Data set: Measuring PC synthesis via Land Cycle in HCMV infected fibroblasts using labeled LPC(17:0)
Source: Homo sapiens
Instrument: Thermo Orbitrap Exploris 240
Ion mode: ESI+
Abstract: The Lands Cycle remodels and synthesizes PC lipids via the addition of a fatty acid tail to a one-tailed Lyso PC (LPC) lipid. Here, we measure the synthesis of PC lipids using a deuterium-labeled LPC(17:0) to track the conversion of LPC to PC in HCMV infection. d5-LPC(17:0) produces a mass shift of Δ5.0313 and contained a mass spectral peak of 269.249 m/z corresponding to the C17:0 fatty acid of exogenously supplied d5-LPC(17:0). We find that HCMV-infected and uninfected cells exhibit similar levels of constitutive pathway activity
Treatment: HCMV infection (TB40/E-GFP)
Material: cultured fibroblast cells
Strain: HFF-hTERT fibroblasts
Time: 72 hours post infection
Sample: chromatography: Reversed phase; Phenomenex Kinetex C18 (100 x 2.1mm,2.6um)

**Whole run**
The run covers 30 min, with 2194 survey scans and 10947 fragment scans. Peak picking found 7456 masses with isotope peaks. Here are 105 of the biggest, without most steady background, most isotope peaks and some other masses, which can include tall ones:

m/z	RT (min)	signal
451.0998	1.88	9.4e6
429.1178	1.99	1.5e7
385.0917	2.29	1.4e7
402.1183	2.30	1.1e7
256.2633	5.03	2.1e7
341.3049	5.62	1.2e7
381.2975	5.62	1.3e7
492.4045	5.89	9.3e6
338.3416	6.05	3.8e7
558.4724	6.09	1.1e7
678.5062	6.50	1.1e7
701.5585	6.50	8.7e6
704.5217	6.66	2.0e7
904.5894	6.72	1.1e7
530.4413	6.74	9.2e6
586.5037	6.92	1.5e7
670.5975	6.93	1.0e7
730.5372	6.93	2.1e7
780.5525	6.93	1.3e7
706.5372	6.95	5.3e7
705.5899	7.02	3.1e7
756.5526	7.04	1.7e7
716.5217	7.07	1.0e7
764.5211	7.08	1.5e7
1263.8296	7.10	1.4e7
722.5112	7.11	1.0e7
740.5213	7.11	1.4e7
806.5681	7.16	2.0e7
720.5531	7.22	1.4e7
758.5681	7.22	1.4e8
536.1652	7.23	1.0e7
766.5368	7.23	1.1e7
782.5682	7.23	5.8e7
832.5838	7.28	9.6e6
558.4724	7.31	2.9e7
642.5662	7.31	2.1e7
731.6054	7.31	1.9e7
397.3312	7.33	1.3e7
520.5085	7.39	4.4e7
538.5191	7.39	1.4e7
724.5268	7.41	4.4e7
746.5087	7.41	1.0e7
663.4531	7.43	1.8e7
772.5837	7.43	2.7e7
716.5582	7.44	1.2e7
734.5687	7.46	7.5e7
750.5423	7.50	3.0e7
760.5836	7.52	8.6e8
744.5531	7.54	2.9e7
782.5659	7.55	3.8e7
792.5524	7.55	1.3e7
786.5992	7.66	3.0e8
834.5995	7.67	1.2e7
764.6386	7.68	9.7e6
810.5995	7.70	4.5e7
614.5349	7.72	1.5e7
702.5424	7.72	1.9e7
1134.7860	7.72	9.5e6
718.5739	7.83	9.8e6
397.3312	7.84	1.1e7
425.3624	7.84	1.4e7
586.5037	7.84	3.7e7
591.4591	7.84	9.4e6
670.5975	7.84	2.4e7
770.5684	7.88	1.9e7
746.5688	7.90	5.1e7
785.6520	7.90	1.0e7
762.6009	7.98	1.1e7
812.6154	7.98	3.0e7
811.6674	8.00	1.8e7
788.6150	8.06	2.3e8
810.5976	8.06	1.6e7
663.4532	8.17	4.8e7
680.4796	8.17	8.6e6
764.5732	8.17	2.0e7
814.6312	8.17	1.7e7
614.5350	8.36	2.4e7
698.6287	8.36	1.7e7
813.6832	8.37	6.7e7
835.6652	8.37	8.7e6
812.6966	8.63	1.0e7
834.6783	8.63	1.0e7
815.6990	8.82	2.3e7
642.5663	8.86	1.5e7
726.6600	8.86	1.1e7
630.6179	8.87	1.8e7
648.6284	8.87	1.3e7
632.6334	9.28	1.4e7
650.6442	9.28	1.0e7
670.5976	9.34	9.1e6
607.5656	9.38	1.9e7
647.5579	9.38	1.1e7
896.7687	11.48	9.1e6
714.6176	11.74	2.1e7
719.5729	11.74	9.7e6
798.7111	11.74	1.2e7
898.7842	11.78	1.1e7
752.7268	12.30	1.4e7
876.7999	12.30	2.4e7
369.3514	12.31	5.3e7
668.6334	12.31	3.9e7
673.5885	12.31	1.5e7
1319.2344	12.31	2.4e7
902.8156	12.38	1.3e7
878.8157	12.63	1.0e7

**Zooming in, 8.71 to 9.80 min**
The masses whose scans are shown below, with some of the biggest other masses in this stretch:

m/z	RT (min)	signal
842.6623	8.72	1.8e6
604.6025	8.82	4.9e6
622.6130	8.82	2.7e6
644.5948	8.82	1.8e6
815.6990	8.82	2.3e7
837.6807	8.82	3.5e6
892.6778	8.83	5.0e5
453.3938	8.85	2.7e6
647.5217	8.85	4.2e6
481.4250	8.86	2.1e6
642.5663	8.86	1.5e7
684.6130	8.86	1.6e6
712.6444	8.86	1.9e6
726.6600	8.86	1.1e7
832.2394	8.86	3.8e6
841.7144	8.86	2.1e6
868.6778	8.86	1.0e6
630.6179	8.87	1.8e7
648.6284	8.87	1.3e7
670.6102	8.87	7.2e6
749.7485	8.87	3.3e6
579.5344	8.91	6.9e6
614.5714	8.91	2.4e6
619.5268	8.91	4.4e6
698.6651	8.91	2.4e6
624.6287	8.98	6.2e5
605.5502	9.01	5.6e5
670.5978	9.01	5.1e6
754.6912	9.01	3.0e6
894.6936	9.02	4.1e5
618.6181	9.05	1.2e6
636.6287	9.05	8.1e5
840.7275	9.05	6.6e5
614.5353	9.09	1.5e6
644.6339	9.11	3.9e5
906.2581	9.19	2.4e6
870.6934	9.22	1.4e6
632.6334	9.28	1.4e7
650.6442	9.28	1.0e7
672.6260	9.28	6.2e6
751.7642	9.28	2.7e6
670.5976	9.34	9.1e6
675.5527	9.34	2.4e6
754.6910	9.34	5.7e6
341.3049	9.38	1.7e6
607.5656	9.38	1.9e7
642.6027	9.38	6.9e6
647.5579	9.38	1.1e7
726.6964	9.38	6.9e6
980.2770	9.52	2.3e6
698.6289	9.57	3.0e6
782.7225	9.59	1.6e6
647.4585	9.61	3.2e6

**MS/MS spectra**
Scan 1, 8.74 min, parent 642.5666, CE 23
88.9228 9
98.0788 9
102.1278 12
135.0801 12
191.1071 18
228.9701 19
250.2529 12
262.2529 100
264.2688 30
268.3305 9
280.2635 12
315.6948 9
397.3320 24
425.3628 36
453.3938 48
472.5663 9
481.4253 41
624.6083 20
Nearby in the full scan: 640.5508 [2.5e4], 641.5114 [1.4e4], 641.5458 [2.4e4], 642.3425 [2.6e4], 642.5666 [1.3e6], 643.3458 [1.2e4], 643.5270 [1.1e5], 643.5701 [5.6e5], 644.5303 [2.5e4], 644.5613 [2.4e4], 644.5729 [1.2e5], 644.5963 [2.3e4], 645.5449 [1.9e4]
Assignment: The ion is C38H76NO6+. (p = 1.00). Likely class: Glycerolipids.
Annotated peaks: 135.0801 C9H11O+ | 191.1071 C12H15O2+ | 250.2529 C17H32N+ | 262.2529 C18H32N+ | 264.2688 C18H34N+ | 280.2635 C18H34NO+ | 397.3320 C24H45O4+ | 425.3628 C26H49O4+ | 453.3938 C28H53O4+ | 481.4253 C30H57O4+

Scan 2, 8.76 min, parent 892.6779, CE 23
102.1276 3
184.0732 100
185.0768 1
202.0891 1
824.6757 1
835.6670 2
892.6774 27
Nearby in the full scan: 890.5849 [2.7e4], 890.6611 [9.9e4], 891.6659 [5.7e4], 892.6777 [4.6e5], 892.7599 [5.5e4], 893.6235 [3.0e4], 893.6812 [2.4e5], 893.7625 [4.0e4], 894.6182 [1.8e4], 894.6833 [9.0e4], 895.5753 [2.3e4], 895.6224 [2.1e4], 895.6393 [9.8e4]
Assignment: [M+H]+ of PC 44:5, C52H94NO8P (rule-based lipid annotation).
Annotated peaks: 184.0732 C5H15NO4P+ | 892.6774 C52H95NO8P+ (precursor)

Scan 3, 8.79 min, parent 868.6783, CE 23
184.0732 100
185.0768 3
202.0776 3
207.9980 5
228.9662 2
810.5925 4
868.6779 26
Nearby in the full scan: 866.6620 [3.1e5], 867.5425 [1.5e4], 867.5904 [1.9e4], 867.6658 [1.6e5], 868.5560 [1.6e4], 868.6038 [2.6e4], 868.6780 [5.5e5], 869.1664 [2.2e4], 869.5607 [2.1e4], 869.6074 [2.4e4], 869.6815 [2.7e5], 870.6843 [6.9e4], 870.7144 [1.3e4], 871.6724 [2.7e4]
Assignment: [M+H]+ of PC 42:3, C50H94NO8P (rule-based lipid annotation).
Annotated peaks: 184.0732 C5H15NO4P+ | 868.6779 C50H95NO8P+ (precursor)

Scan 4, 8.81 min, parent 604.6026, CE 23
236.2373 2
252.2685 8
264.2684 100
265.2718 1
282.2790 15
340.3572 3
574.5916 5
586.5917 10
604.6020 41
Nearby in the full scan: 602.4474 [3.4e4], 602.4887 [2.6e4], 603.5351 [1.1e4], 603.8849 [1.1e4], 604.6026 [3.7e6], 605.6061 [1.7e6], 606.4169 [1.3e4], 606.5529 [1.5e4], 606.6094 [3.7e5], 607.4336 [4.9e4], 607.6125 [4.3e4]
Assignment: The ion is C40H78NO2+. (p = 1.00).
Annotated peaks: 252.2685 C17H34N+ | 264.2684 C18H34N+ | 282.2790 C18H36NO+ | 574.5916 C39H76NO+ (CH2O lost) | 586.5917 C40H76NO+ (H2O lost) | 604.6020 C40H78NO2+ (precursor)

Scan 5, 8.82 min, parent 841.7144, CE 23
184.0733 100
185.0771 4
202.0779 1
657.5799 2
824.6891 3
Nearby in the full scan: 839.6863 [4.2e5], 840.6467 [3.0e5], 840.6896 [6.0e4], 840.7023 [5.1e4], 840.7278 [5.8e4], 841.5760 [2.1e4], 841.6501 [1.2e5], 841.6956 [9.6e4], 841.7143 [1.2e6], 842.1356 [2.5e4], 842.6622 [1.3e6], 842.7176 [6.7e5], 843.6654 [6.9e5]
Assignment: [M+H]+ of SM 44:2;O2, C49H97N2O6P (rule-based lipid annotation).
Annotated peaks: 184.0733 C5H15NO4P+

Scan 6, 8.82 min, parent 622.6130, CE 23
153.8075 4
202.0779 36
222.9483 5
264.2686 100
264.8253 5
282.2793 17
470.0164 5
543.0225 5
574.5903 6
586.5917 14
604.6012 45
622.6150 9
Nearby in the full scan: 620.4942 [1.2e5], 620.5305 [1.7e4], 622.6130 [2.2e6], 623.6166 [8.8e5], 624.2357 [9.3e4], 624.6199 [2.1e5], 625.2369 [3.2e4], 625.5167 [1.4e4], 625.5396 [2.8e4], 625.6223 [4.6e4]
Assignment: The fragments point to ceramide: Cer 18:1;O2/22:0, C40H79NO3, [M+H]+.
Annotated peaks: 264.2686 C18H34N+ | 282.2793 C18H36NO+ | 574.5903 C39H76NO+ (CH4O2 lost) | 586.5917 C40H76NO+ (2 H2O lost) | 604.6012 C40H78NO2+ (H2O lost) | 622.6150 C40H80NO3+ (precursor)

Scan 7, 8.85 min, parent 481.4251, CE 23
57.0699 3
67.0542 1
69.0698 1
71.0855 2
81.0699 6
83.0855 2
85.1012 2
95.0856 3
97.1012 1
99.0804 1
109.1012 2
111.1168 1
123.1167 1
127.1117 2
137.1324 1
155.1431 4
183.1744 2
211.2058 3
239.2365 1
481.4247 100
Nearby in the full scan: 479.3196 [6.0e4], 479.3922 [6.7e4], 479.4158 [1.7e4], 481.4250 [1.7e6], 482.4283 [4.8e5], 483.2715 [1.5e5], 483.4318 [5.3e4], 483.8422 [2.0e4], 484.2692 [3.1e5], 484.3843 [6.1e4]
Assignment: Elutes with scan 1, whose fragments include this mass, so it may be a piece formed before the scan. From this scan alone: Tentative composition C30H57O4+.
Annotated peaks: 57.0699 C4H9+ | 67.0542 C5H7+ | 69.0698 C5H9+ | 71.0855 C5H11+ | 81.0699 C6H9+ | 83.0855 C6H11+ | 85.1012 C6H13+ | 95.0856 C7H11+ | 97.1012 C7H13+ | 99.0804 C6H11O+ | 109.1012 C8H13+ | 111.1168 C8H15+ | 123.1167 C9H15+ | 127.1117 C8H15O+ | 137.1324 C10H17+ | 155.1431 C10H19O+ | 183.1744 C12H23O+ | 211.2058 C14H27O+ | 239.2365 C16H31O+ | 481.4247 C30H57O4+ (precursor)

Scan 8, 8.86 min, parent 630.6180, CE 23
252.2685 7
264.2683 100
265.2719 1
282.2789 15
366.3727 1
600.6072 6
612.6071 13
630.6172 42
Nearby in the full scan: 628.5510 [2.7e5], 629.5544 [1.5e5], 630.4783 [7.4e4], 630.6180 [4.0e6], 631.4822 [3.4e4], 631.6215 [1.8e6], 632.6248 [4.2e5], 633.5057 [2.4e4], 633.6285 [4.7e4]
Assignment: The ion is C42H80NO2+. (p = 1.00). Likely class: Sphingolipids.
Annotated peaks: 252.2685 C17H34N+ | 264.2683 C18H34N+ | 282.2789 C18H36NO+ | 600.6072 C41H78NO+ (CH2O lost) | 612.6071 C42H78NO+ (H2O lost) | 630.6172 C42H80NO2+ (precursor)

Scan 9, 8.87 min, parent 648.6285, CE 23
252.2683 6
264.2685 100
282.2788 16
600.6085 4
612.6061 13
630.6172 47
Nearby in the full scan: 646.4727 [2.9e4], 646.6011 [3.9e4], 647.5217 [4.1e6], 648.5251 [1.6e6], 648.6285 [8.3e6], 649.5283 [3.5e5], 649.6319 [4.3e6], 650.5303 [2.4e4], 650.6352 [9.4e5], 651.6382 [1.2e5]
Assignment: [M+H]+ of Cer 18:1;O2/24:1, C42H81NO3 (rule-based lipid annotation).
Annotated peaks: 252.2683 C17H34N+ | 264.2685 C18H34N+ | 282.2788 C18H36NO+ | 600.6085 C41H78NO+ (CH4O2 lost) | 612.6061 C42H78NO+ (2 H2O lost) | 630.6172 C42H80NO2+ (H2O lost)

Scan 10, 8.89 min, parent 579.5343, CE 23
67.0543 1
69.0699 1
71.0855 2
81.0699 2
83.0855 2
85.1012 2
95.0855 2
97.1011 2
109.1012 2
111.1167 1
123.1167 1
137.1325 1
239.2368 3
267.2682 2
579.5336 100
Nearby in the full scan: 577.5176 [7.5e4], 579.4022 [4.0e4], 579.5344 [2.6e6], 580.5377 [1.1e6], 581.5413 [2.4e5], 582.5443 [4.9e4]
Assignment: C37H71O4+; most likely C37H72O5 as [M+H-H2O]+. No structure assigned. (p = 0.90).
Annotated peaks: 67.0543 C5H7+ | 69.0699 C5H9+ | 71.0855 C5H11+ | 81.0699 C6H9+ | 83.0855 C6H11+ | 85.1012 C6H13+ | 95.0855 C7H11+ | 97.1011 C7H13+ | 109.1012 C8H13+ | 111.1167 C8H15+ | 123.1167 C9H15+ | 137.1325 C10H17+ | 239.2368 C16H31O+ | 267.2682 C18H35O+ | 579.5336 C37H71O4+ (precursor)

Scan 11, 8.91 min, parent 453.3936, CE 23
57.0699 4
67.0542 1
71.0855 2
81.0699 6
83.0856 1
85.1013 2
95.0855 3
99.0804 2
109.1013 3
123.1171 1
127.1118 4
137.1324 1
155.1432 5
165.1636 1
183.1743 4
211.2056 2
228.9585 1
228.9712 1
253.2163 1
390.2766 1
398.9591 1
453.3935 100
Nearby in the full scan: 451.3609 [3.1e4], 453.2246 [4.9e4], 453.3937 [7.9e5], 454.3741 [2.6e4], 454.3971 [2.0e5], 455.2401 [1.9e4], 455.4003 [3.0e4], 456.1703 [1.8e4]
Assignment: Elutes with scan 1, which has this ion among its fragments, so it may be a piece formed before the scan. Without that clue: The ion is C28H53O4+. May be an in-source fragment. (p = 0.94).
Annotated peaks: 57.0699 C4H9+ | 67.0542 C5H7+ | 71.0855 C5H11+ | 81.0699 C6H9+ | 83.0856 C6H11+ | 85.1013 C6H13+ | 95.0855 C7H11+ | 99.0804 C6H11O+ | 109.1013 C8H13+ | 123.1171 C9H15+ | 127.1118 C8H15O+ | 137.1324 C10H17+ | 155.1432 C10H19O+ | 165.1636 C12H21+ | 183.1743 C12H23O+ | 211.2056 C14H27O+ | 253.2163 C16H29O2+ | 453.3935 C28H53O4+ (precursor)

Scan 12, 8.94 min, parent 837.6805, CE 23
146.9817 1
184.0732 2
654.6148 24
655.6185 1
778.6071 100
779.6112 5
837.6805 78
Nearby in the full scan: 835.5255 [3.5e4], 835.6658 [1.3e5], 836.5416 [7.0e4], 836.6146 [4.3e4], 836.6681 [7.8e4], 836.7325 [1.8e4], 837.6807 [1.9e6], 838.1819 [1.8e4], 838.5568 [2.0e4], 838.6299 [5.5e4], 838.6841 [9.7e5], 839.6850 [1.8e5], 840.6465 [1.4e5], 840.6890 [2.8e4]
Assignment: C47H95N2NaO6P+; most likely C47H95N2O6P as [M+Na]+. No structure assigned. (p = 0.92). Likely class: Sphingolipids.
Annotated peaks: 654.6148 C42H81NNaO2+ | 778.6071 C44H86NNaO6P+ (C3H9N lost) | 837.6805 C47H95N2NaO6P+ (precursor)

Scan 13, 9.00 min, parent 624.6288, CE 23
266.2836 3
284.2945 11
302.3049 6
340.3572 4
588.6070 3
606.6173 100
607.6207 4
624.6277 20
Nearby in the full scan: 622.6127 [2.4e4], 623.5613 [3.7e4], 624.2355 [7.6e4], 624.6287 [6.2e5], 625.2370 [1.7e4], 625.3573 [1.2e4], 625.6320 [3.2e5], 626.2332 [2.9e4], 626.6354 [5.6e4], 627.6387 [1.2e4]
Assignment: [M+H]+ of Cer 40:0;O2, C40H81NO3; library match, given at the level the spectrum supports.
Annotated peaks: 266.2836 C18H36N+ | 284.2945 C18H38NO+ | 302.3049 C18H40NO2+ | 340.3572 C22H46NO+ | 588.6070 C40H78NO+ (2 H2O lost) | 606.6173 C40H80NO2+ (H2O lost) | 624.6277 C40H82NO3+ (precursor)

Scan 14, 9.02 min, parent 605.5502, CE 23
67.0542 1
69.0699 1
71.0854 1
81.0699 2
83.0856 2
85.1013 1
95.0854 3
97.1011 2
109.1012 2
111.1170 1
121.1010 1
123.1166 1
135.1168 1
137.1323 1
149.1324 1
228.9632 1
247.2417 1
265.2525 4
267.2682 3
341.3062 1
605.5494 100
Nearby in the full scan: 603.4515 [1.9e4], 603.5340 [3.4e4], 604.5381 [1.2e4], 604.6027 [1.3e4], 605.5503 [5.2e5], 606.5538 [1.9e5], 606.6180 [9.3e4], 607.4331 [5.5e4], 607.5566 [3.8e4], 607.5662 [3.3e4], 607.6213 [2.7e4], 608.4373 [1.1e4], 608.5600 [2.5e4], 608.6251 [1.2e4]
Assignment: C39H73O4+; most likely C39H74O5 as [M+H-H2O]+. No structure assigned. (p = 0.98).
Annotated peaks: 67.0542 C5H7+ | 69.0699 C5H9+ | 71.0854 C5H11+ | 81.0699 C6H9+ | 83.0856 C6H11+ | 85.1013 C6H13+ | 95.0854 C7H11+ | 97.1011 C7H13+ | 109.1012 C8H13+ | 111.1170 C8H15+ | 121.1010 C9H13+ | 123.1166 C9H15+ | 135.1168 C10H15+ | 137.1323 C10H17+ | 149.1324 C11H17+ | 247.2417 C18H31+ | 265.2525 C18H33O+ | 267.2682 C18H35O+ | 605.5494 C39H73O4+ (precursor)

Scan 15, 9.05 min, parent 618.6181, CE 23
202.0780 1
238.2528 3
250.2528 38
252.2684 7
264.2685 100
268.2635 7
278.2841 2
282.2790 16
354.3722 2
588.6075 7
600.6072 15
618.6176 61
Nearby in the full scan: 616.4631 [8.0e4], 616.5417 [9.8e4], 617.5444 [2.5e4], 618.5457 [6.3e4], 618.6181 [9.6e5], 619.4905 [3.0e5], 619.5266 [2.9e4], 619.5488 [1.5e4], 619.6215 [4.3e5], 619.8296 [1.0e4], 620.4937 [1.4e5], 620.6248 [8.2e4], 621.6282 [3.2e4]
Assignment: The ion is C41H80NO2+. (p = 1.00).
Annotated peaks: 250.2528 C17H32N+ | 252.2684 C17H34N+ | 264.2685 C18H34N+ | 268.2635 C17H34NO+ | 282.2790 C18H36NO+ | 588.6075 C40H78NO+ (CH2O lost) | 600.6072 C41H78NO+ (H2O lost) | 618.6176 C41H80NO2+ (precursor)

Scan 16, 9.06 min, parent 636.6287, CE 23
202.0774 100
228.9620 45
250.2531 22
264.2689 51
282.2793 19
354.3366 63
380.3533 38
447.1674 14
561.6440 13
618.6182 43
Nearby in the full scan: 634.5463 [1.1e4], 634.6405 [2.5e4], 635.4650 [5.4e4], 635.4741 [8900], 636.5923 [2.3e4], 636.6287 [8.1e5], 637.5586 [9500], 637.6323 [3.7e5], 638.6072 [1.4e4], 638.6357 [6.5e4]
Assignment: ceramide; Cer 41:1;O2; C41H81NO3; [M+H]+.
Annotated peaks: 250.2531 C17H32N+ | 264.2689 C18H34N+ | 282.2793 C18H36NO+ | 354.3366 C22H44NO2+ | 380.3533 C24H46NO2+ | 618.6182 C41H80NO2+ (H2O lost)

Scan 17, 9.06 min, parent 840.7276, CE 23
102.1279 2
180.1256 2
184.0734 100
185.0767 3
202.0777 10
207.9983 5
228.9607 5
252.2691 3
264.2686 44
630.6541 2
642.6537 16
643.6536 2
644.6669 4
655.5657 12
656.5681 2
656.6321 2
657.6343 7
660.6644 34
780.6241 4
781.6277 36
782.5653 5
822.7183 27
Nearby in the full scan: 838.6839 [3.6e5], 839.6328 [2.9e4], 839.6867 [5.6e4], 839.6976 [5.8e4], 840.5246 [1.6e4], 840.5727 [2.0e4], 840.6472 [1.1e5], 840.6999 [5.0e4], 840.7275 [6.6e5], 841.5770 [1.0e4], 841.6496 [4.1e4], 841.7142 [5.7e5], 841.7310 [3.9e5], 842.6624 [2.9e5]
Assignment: HexCer 18:1;O2/26:0, C50H97NO8, [M+H]+; hexosylceramide by its class-specific fragments.
Annotated peaks: 202.0777 C16H10+• | 264.2686 C18H34N+ | 642.6537 C44H84NO+ | 660.6644 C44H86NO2+ | 822.7183 C50H96NO7+ (H2O lost)

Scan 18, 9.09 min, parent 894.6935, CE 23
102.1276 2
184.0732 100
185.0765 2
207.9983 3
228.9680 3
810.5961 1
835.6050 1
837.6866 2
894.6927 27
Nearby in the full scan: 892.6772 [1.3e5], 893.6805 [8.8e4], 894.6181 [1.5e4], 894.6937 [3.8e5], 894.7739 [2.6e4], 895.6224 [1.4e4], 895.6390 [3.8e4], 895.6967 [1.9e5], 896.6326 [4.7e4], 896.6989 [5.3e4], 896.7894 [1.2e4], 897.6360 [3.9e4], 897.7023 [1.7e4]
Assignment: PC 44:4, C52H96NO8P, [M+H]+; phosphatidylcholine by its class-specific fragments. Only the total of carbons and double bonds is known.
Annotated peaks: 184.0732 C5H15NO4P+ | 894.6927 C52H97NO8P+ (precursor)

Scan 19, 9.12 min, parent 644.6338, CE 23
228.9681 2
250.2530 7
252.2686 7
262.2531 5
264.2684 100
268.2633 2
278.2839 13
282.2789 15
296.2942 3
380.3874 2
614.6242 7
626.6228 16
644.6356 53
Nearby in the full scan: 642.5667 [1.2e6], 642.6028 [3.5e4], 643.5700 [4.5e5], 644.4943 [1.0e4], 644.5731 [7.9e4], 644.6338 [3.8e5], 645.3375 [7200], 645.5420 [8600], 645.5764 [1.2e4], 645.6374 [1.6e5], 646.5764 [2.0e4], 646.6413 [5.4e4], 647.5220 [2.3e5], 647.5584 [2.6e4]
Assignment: Cer 18:1;O2/25:1, C43H83NO3, [M+H-H2O]+; ceramide by its class-specific fragments.
Annotated peaks: 250.2530 C17H32N+ | 252.2686 C17H34N+ | 262.2531 C18H32N+ | 264.2684 C18H34N+ | 278.2839 C19H36N+ | 282.2789 C18H36NO+ | 614.6242 C42H80NO+ (CH2O lost) | 626.6228 C43H80NO+ (H2O lost) | 644.6356 C43H82NO2+ (precursor)

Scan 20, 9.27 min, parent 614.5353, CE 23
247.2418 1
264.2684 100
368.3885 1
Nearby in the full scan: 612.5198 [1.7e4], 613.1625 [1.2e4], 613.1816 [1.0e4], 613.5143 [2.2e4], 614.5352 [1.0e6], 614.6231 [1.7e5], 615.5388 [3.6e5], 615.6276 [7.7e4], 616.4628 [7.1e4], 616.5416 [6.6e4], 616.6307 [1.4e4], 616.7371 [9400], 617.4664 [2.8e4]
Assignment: The ion is C36H72NO6+. (p = 0.93).
Annotated peaks: 264.2684 C18H34N+

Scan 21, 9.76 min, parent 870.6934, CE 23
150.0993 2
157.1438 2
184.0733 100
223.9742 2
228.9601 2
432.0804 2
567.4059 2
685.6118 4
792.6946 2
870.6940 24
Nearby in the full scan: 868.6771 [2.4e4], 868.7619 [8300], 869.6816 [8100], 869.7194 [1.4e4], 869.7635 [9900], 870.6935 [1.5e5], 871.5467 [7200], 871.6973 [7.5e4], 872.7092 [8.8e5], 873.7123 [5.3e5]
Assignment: Lipid: PC 42:2 (C50H96NO8P, [M+H]+).
Annotated peaks: 184.0733 C5H15NO4P+ | 870.6940 C50H97NO8P+ (precursor)

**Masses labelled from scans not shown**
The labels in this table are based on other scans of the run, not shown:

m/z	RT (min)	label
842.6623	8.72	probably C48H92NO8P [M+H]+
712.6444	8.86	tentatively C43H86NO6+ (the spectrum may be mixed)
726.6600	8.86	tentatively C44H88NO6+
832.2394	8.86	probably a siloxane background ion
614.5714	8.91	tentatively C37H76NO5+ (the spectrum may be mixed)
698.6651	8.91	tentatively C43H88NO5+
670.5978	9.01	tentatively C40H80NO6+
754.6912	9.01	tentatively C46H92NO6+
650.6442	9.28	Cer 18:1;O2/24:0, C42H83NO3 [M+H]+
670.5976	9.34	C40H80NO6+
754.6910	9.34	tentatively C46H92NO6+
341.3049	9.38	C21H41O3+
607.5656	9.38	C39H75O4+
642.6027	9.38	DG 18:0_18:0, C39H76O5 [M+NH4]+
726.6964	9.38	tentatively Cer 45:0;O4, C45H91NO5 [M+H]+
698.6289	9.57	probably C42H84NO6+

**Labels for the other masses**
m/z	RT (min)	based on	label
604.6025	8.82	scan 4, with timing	probably [M+H-H2O]+ of the molecule that gives 622.6130 (Cer 18:1;O2/22:0)
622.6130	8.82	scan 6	Cer 18:1;O2/22:0, C40H79NO3 [M+H]+
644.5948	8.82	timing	probably [M+Na]+ of the molecule that gives 622.6130 (Cer 18:1;O2/22:0)
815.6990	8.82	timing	probably [M+H]+ of the molecule that gives 837.6807 (C47H95N2O6P)
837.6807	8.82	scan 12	probably C47H95N2O6P [M+Na]+
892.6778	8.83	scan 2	PC 44:5, C52H94NO8P [M+H]+
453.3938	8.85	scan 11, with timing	C28H53O4+, probably an in-source fragment of the molecule that gives 642.5663 (C38H76NO6+)
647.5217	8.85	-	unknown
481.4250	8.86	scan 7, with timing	C30H57O4+, probably an in-source fragment of the molecule that gives 642.5663 (C38H76NO6+)
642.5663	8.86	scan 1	C38H76NO6+
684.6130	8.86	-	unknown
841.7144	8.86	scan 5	SM 44:2;O2, C49H97N2O6P [M+H]+
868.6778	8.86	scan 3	PC 42:3, C50H94NO8P [M+H]+
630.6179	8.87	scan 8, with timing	probably [M+H-H2O]+ of the molecule that gives 648.6284 (Cer 18:1;O2/24:1)
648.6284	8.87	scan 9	Cer 18:1;O2/24:1, C42H81NO3 [M+H]+
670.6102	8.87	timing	probably [M+Na]+ of the molecule that gives 648.6284 (Cer 18:1;O2/24:1)
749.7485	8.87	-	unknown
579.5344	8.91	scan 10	probably C37H72O5 [M+H-H2O]+
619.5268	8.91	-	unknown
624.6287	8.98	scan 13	putatively Cer 40:0;O2, C40H81NO3 [M+H]+
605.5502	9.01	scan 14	probably C39H74O5 [M+H-H2O]+
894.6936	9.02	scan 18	PC 44:4, C52H96NO8P [M+H]+
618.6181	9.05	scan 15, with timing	probably [M+H-H2O]+ of the molecule that gives 636.6287 (Cer 41:1;O2)
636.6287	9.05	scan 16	Cer 41:1;O2, C41H81NO3 [M+H]+
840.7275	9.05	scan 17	HexCer 18:1;O2/26:0, C50H97NO8 [M+H]+
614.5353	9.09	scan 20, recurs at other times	C36H72NO6+ (perhaps background, or a peak's tail)
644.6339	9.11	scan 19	Cer 18:1;O2/25:1, C43H83NO3 [M+H-H2O]+
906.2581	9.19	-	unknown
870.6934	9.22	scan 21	PC 42:2, C50H96NO8P [M+H]+
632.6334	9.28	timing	probably [M+H-H2O]+ of the molecule that gives 650.6442 (Cer 18:1;O2/24:0)
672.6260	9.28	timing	probably [M+Na]+ of the molecule that gives 650.6442 (Cer 18:1;O2/24:0)
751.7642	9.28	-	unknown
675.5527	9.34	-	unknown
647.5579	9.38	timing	probably [M+Na]+ of the molecule that gives 642.6027 (DG 18:0_18:0)
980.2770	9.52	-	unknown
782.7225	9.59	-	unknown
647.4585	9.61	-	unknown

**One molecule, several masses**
- At 8.82 min, 3 masses probably come from one molecule, Cer 18:1;O2/22:0 (C40H79NO3): 622.6130 [M+H]+, 644.5948 [M+Na]+ and 604.6025 [M+H-H2O]+.
- At 8.82 min, 2 masses probably come from one molecule, C47H95N2O6P: 837.6807 [M+Na]+ and 815.6990 [M+H]+.
- At 8.87 min, 3 masses probably come from one molecule, Cer 18:1;O2/24:1 (C42H81NO3): 648.6284 [M+H]+, 670.6102 [M+Na]+ and 630.6179 [M+H-H2O]+.
- At 9.05 min, 2 masses probably come from one molecule, Cer 41:1;O2 (C41H81NO3): 636.6287 [M+H]+ and 618.6181 [M+H-H2O]+.
- At 9.28 min, 3 masses probably come from one molecule, Cer 18:1;O2/24:0 (C42H83NO3): 650.6442 [M+H]+, 672.6260 [M+Na]+ and 632.6334 [M+H-H2O]+.
- At 9.38 min, 2 masses probably come from one molecule, DG 18:0_18:0 (C39H76O5): 642.6027 [M+NH4]+ and 647.5579 [M+Na]+.